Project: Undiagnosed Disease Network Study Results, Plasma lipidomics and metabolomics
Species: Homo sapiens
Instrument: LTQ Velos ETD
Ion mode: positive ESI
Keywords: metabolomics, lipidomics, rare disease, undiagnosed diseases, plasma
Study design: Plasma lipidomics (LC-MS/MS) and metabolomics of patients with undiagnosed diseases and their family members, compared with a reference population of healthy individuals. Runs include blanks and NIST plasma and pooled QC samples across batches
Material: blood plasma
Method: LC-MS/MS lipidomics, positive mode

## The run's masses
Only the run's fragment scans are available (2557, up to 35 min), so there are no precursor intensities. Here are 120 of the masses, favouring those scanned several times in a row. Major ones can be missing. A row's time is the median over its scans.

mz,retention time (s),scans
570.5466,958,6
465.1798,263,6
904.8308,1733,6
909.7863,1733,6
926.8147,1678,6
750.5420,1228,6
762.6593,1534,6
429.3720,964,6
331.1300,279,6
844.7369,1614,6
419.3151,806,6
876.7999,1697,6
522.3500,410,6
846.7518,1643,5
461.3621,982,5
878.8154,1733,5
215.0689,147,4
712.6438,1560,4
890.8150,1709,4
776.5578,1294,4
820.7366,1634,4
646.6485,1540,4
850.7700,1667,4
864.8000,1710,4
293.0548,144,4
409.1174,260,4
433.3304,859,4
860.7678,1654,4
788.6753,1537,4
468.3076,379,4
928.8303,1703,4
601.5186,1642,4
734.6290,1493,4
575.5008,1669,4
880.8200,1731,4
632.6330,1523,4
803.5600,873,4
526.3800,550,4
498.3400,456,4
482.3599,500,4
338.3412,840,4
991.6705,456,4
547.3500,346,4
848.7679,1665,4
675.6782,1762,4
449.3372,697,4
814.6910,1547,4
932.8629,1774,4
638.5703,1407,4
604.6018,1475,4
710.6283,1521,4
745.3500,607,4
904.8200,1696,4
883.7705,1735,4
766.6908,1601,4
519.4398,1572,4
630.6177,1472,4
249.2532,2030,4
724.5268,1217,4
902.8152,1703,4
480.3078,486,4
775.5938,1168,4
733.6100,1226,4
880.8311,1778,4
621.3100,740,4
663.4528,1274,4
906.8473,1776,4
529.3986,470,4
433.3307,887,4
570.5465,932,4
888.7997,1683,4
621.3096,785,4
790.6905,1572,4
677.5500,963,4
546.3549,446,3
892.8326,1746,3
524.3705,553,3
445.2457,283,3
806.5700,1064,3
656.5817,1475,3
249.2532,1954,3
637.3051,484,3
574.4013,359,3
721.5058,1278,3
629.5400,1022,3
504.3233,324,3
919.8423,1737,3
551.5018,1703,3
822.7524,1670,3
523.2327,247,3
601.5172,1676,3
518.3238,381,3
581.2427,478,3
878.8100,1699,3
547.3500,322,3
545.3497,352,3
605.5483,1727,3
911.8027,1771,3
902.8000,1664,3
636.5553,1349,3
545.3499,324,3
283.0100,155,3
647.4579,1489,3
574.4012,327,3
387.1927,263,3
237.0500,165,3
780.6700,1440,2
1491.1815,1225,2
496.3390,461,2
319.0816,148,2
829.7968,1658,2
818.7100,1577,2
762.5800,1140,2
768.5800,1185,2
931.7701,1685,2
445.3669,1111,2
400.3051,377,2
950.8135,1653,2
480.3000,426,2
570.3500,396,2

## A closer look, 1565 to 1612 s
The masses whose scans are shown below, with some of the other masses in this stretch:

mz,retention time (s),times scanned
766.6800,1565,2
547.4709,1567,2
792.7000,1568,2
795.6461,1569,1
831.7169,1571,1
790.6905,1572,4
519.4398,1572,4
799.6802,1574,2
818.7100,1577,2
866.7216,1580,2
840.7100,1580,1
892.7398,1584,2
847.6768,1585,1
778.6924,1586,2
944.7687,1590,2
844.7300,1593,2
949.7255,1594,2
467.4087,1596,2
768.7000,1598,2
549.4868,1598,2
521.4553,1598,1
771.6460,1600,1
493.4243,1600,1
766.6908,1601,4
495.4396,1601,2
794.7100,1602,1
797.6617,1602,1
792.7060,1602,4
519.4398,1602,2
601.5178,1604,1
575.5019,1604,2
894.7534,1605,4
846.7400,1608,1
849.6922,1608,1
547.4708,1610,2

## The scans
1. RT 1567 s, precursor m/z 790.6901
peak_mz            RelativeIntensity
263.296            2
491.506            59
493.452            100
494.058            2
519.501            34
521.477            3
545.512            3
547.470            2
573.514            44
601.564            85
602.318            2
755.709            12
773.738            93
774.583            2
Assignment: Composition C49H92NO6+; not identified further. A better scan would help confirm this.

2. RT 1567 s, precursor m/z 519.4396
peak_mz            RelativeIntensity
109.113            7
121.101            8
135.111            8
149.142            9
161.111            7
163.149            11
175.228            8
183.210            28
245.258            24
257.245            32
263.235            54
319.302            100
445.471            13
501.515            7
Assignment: Composition C33H59O4+; not identified further. A better scan would help confirm this.

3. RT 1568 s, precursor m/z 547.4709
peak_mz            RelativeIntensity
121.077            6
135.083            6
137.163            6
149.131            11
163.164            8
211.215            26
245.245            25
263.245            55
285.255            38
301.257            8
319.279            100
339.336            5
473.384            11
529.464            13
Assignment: Composition C35H63O4+; not identified further. A better scan would help confirm this.

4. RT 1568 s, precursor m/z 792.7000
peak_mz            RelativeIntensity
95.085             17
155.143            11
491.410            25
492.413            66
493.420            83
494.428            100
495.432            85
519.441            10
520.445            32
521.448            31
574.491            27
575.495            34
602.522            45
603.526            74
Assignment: Small ions: 155.143 C10H19O+, 95.085 C7H11+. Formula: undetermined. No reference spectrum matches.

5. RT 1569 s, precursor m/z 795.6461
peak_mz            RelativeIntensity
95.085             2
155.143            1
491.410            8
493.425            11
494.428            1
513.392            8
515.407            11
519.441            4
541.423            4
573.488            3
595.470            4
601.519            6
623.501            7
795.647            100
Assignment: Tentative composition C49H88NaO6+.
Peaks: 95.085: C7H11+ | 155.143: C10H19O+ | 491.410: C31H55O4+ | 493.425: C31H57O4+ | 515.407: C31H56NaO4+ | 519.441: C33H59O4+ | 541.423: C33H58NaO4+ | 573.488: C37H65O4+ | 595.470: C37H64NaO4+ | 601.519: C39H69O4+ | 623.501: C39H68NaO4+ | 795.647: C49H88NaO6+ precursor

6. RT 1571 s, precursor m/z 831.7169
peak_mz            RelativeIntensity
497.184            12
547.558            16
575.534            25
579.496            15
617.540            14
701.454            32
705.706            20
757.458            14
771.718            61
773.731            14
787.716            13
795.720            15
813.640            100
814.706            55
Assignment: Tentative composition C51H95N2O6+. Another ion of the same compound would help confirm this.

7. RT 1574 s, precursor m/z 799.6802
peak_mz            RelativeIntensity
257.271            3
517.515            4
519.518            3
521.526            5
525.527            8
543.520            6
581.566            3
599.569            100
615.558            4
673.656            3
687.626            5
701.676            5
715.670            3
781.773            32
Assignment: Tentative composition C51H91O6+. Another ion of the same compound would help confirm this. Some main peaks are unassigned, so the spectrum may be mixed.

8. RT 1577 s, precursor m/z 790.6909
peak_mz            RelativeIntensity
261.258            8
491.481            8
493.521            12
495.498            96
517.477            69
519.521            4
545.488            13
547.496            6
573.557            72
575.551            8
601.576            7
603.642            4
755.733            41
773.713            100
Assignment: Tentative composition C49H92NO6+. A better scan would help confirm this. Some main peaks are unassigned, so the spectrum may be mixed.

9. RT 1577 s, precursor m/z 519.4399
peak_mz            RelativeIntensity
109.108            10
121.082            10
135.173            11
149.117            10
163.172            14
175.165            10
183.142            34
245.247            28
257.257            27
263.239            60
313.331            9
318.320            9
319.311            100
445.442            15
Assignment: Composition C33H59O4+; not identified further. A better scan would help confirm this.

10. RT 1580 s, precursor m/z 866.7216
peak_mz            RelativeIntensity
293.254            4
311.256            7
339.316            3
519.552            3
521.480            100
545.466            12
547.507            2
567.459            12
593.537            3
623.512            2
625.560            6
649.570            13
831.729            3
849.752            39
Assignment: Tentative composition C55H96NO6+.

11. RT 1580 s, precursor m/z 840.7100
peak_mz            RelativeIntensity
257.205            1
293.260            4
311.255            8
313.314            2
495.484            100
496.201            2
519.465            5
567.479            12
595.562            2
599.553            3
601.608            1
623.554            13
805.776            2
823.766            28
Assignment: Tentative composition C53H94NO6+. A better scan would help confirm this.

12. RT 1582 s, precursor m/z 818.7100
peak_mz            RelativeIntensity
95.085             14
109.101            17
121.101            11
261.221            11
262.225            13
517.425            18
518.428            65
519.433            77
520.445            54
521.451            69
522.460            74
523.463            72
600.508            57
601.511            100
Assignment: Small ions: 121.101 C9H13+, 109.101 C8H13+, 95.085 C7H11+. Formula: undetermined. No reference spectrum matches.

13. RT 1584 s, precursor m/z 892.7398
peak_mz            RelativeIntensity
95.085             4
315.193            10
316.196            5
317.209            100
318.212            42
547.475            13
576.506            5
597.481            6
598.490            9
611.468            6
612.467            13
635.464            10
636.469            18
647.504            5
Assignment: Tentative composition C57H98NO6+. A better scan would help confirm this.

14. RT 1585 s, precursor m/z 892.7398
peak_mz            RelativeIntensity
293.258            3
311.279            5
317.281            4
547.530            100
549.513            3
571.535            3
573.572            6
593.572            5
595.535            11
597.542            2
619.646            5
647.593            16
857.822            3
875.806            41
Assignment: Tentative composition C57H98NO6+. A better scan would help confirm this.

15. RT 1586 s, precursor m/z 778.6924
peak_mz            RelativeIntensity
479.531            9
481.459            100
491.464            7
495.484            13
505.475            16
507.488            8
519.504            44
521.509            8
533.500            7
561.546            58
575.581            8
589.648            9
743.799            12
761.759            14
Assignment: Composition C48H92NO6+; not identified further. A better scan would help confirm this.

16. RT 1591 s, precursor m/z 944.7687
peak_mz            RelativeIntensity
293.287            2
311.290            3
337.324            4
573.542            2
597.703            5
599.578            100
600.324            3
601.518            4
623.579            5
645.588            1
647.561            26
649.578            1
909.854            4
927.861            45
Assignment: Tentative composition C61H102NO6+. A better scan would help confirm this.

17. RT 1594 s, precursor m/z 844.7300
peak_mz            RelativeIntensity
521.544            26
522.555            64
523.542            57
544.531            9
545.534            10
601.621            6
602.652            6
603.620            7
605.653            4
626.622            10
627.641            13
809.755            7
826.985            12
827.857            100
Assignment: Tentative composition C53H96NO6+. What was isolated is the M+2 isotope of that ion.

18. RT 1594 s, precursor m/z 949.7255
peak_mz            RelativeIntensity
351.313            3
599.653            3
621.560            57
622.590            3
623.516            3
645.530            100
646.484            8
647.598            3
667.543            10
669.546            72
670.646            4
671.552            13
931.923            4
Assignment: Composition C61H98NaO6+; not identified further. Class: Glycerolipids. A better scan would help confirm this.
Peaks: 621.560: C43H73O2+ | 669.546: C43H73O5+

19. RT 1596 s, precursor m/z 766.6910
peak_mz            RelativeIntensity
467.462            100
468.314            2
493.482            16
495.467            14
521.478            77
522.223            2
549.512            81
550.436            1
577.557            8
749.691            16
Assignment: Tentative composition C47H92NO6+.
Peaks: 577.557: C38H73O3+

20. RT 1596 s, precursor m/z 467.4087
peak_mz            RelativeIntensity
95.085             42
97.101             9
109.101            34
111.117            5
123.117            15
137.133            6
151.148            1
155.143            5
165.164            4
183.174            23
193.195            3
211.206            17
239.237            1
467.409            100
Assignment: Tentative composition C29H55O4+. Class: Glycerolipids.
Peaks: 95.085: C7H11+ | 97.101: C7H13+ | 109.101: C8H13+ | 111.117: C8H15+ | 123.117: C9H15+ | 137.133: C10H17+ | 155.143: C10H19O+ | 165.164: C12H21+ | 183.174: C12H23O+ | 193.195: C14H25+ | 211.206: C14H27O+ | 467.409: C29H55O4+ precursor

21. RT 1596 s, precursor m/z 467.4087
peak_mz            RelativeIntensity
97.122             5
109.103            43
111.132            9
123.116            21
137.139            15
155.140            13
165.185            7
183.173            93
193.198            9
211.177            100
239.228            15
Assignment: Tentative composition C29H55O4+.

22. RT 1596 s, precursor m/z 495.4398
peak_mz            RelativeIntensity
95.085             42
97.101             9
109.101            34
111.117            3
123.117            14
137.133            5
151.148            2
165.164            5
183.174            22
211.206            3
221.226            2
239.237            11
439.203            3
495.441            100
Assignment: Composition C31H59O4+; not identified further. Class: Glycerolipids.
Peaks: 95.085: C7H11+ | 97.101: C7H13+ | 109.101: C8H13+ | 111.117: C8H15+ | 123.117: C9H15+ | 137.133: C10H17+ | 151.148: C11H19+ | 165.164: C12H21+ | 183.174: C12H23O+ | 211.206: C14H27O+ | 221.226: C16H29+ | 239.237: C16H31O+ | 495.441: C31H59O4+ precursor

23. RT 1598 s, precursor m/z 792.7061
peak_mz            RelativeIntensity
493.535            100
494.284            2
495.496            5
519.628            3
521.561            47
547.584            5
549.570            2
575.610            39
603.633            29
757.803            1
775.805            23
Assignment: Tentative composition C49H94NO6+.
Peaks: 493.535: C34H69O+ | 575.610: C40H79O+

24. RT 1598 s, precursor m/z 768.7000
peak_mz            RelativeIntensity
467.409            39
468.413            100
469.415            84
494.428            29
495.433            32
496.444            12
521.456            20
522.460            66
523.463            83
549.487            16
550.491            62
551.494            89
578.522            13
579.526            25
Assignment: Tentative composition C47H92NO6+. What was isolated is the M+2 isotope of that ion.

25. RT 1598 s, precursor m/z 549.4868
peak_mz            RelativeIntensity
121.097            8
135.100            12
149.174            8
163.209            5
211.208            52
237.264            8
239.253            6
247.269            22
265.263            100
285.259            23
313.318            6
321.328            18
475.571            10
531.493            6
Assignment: Tentative composition C35H65O4+.

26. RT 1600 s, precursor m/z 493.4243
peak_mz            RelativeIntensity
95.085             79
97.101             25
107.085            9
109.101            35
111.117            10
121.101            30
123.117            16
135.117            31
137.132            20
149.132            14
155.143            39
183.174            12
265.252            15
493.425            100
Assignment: Composition C31H57O4+; not identified further. Class: Glycerolipids.
Peaks: 95.085: C7H11+ | 97.101: C7H13+ | 107.085: C8H11+ | 109.101: C8H13+ | 111.117: C8H15+ | 121.101: C9H13+ | 123.117: C9H15+ | 135.117: C10H15+ | 137.132: C10H17+ | 149.132: C11H17+ | 155.143: C10H19O+ | 183.174: C12H23O+ | 265.252: C18H33O+ | 493.425: C31H57O4+ precursor

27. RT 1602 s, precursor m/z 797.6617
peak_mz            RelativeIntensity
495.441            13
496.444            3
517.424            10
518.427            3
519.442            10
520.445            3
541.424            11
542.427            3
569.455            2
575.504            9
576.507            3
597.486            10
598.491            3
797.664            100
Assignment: C49H90NaO6+; most likely C49H90O6 as [M+Na]+. No structure assigned. Class: Glycerolipids.
Peaks: 495.441: C31H59O4+ | 519.442: C33H59O4+ | 541.424: C33H58NaO4+ | 569.455: C35H62NaO4+ | 575.504: C37H67O4+ | 597.486: C37H66NaO4+ | 797.664: C49H90NaO6+ precursor

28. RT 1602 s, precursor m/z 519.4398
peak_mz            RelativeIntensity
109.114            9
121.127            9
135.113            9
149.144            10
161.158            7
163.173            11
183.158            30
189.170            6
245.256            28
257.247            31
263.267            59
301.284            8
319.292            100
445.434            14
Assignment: Tentative composition C33H59O4+. A better scan would help confirm this.

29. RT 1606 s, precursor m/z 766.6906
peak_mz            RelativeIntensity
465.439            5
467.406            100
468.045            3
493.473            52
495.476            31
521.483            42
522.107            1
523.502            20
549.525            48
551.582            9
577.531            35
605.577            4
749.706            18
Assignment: Composition C47H92NO6+; not identified further.

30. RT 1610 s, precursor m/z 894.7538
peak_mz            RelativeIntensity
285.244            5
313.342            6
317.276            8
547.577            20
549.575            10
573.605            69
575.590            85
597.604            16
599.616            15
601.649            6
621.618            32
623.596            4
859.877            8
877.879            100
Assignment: Tentative composition C57H100NO6+.

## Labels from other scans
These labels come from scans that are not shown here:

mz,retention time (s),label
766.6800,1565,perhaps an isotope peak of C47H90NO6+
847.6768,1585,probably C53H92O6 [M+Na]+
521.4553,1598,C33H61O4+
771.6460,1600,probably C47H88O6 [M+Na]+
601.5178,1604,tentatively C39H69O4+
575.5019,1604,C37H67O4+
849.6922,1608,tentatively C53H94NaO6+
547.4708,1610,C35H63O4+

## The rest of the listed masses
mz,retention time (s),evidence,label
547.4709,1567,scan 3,probably C35H63O4+
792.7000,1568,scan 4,unknown
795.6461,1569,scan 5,tentatively C49H88NaO6+
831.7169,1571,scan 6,tentatively C51H95N2O6+
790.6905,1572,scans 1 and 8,probably C49H92NO6+
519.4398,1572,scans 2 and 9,probably C33H59O4+
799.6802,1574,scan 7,tentatively C51H91O6+ (the spectrum may be mixed)
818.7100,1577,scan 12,unknown
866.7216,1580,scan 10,tentatively C55H96NO6+
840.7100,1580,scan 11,tentatively C53H94NO6+
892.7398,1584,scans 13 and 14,tentatively C57H98NO6+
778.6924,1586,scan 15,probably C48H92NO6+
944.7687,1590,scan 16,tentatively C61H102NO6+
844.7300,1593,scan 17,perhaps an isotope peak of C53H96NO6+
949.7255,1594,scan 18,probably C61H98NaO6+
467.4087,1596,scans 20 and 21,tentatively C29H55O4+
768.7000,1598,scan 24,perhaps an isotope peak of C47H92NO6+
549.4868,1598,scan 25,tentatively C35H65O4+
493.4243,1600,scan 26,C31H57O4+
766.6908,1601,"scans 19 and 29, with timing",probably [M+NH4]+ of the molecule that gives 771.6460 (C47H88O6)
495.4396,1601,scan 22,C31H59O4+
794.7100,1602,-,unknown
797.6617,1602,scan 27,probably C49H90O6 [M+Na]+
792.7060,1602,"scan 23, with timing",probably [M+NH4]+ of the molecule that gives 797.6617 (C49H90O6)
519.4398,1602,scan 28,tentatively C33H59O4+
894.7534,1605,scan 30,tentatively C57H100NO6+
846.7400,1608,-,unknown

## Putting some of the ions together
- At 1600 s, 2 masses probably come from one molecule, C47H88O6: 771.6460 [M+Na]+ and 766.6908 [M+NH4]+.
- At 1602 s, 2 masses probably come from one molecule, C49H90O6: 797.6617 [M+Na]+ and 792.7060 [M+NH4]+.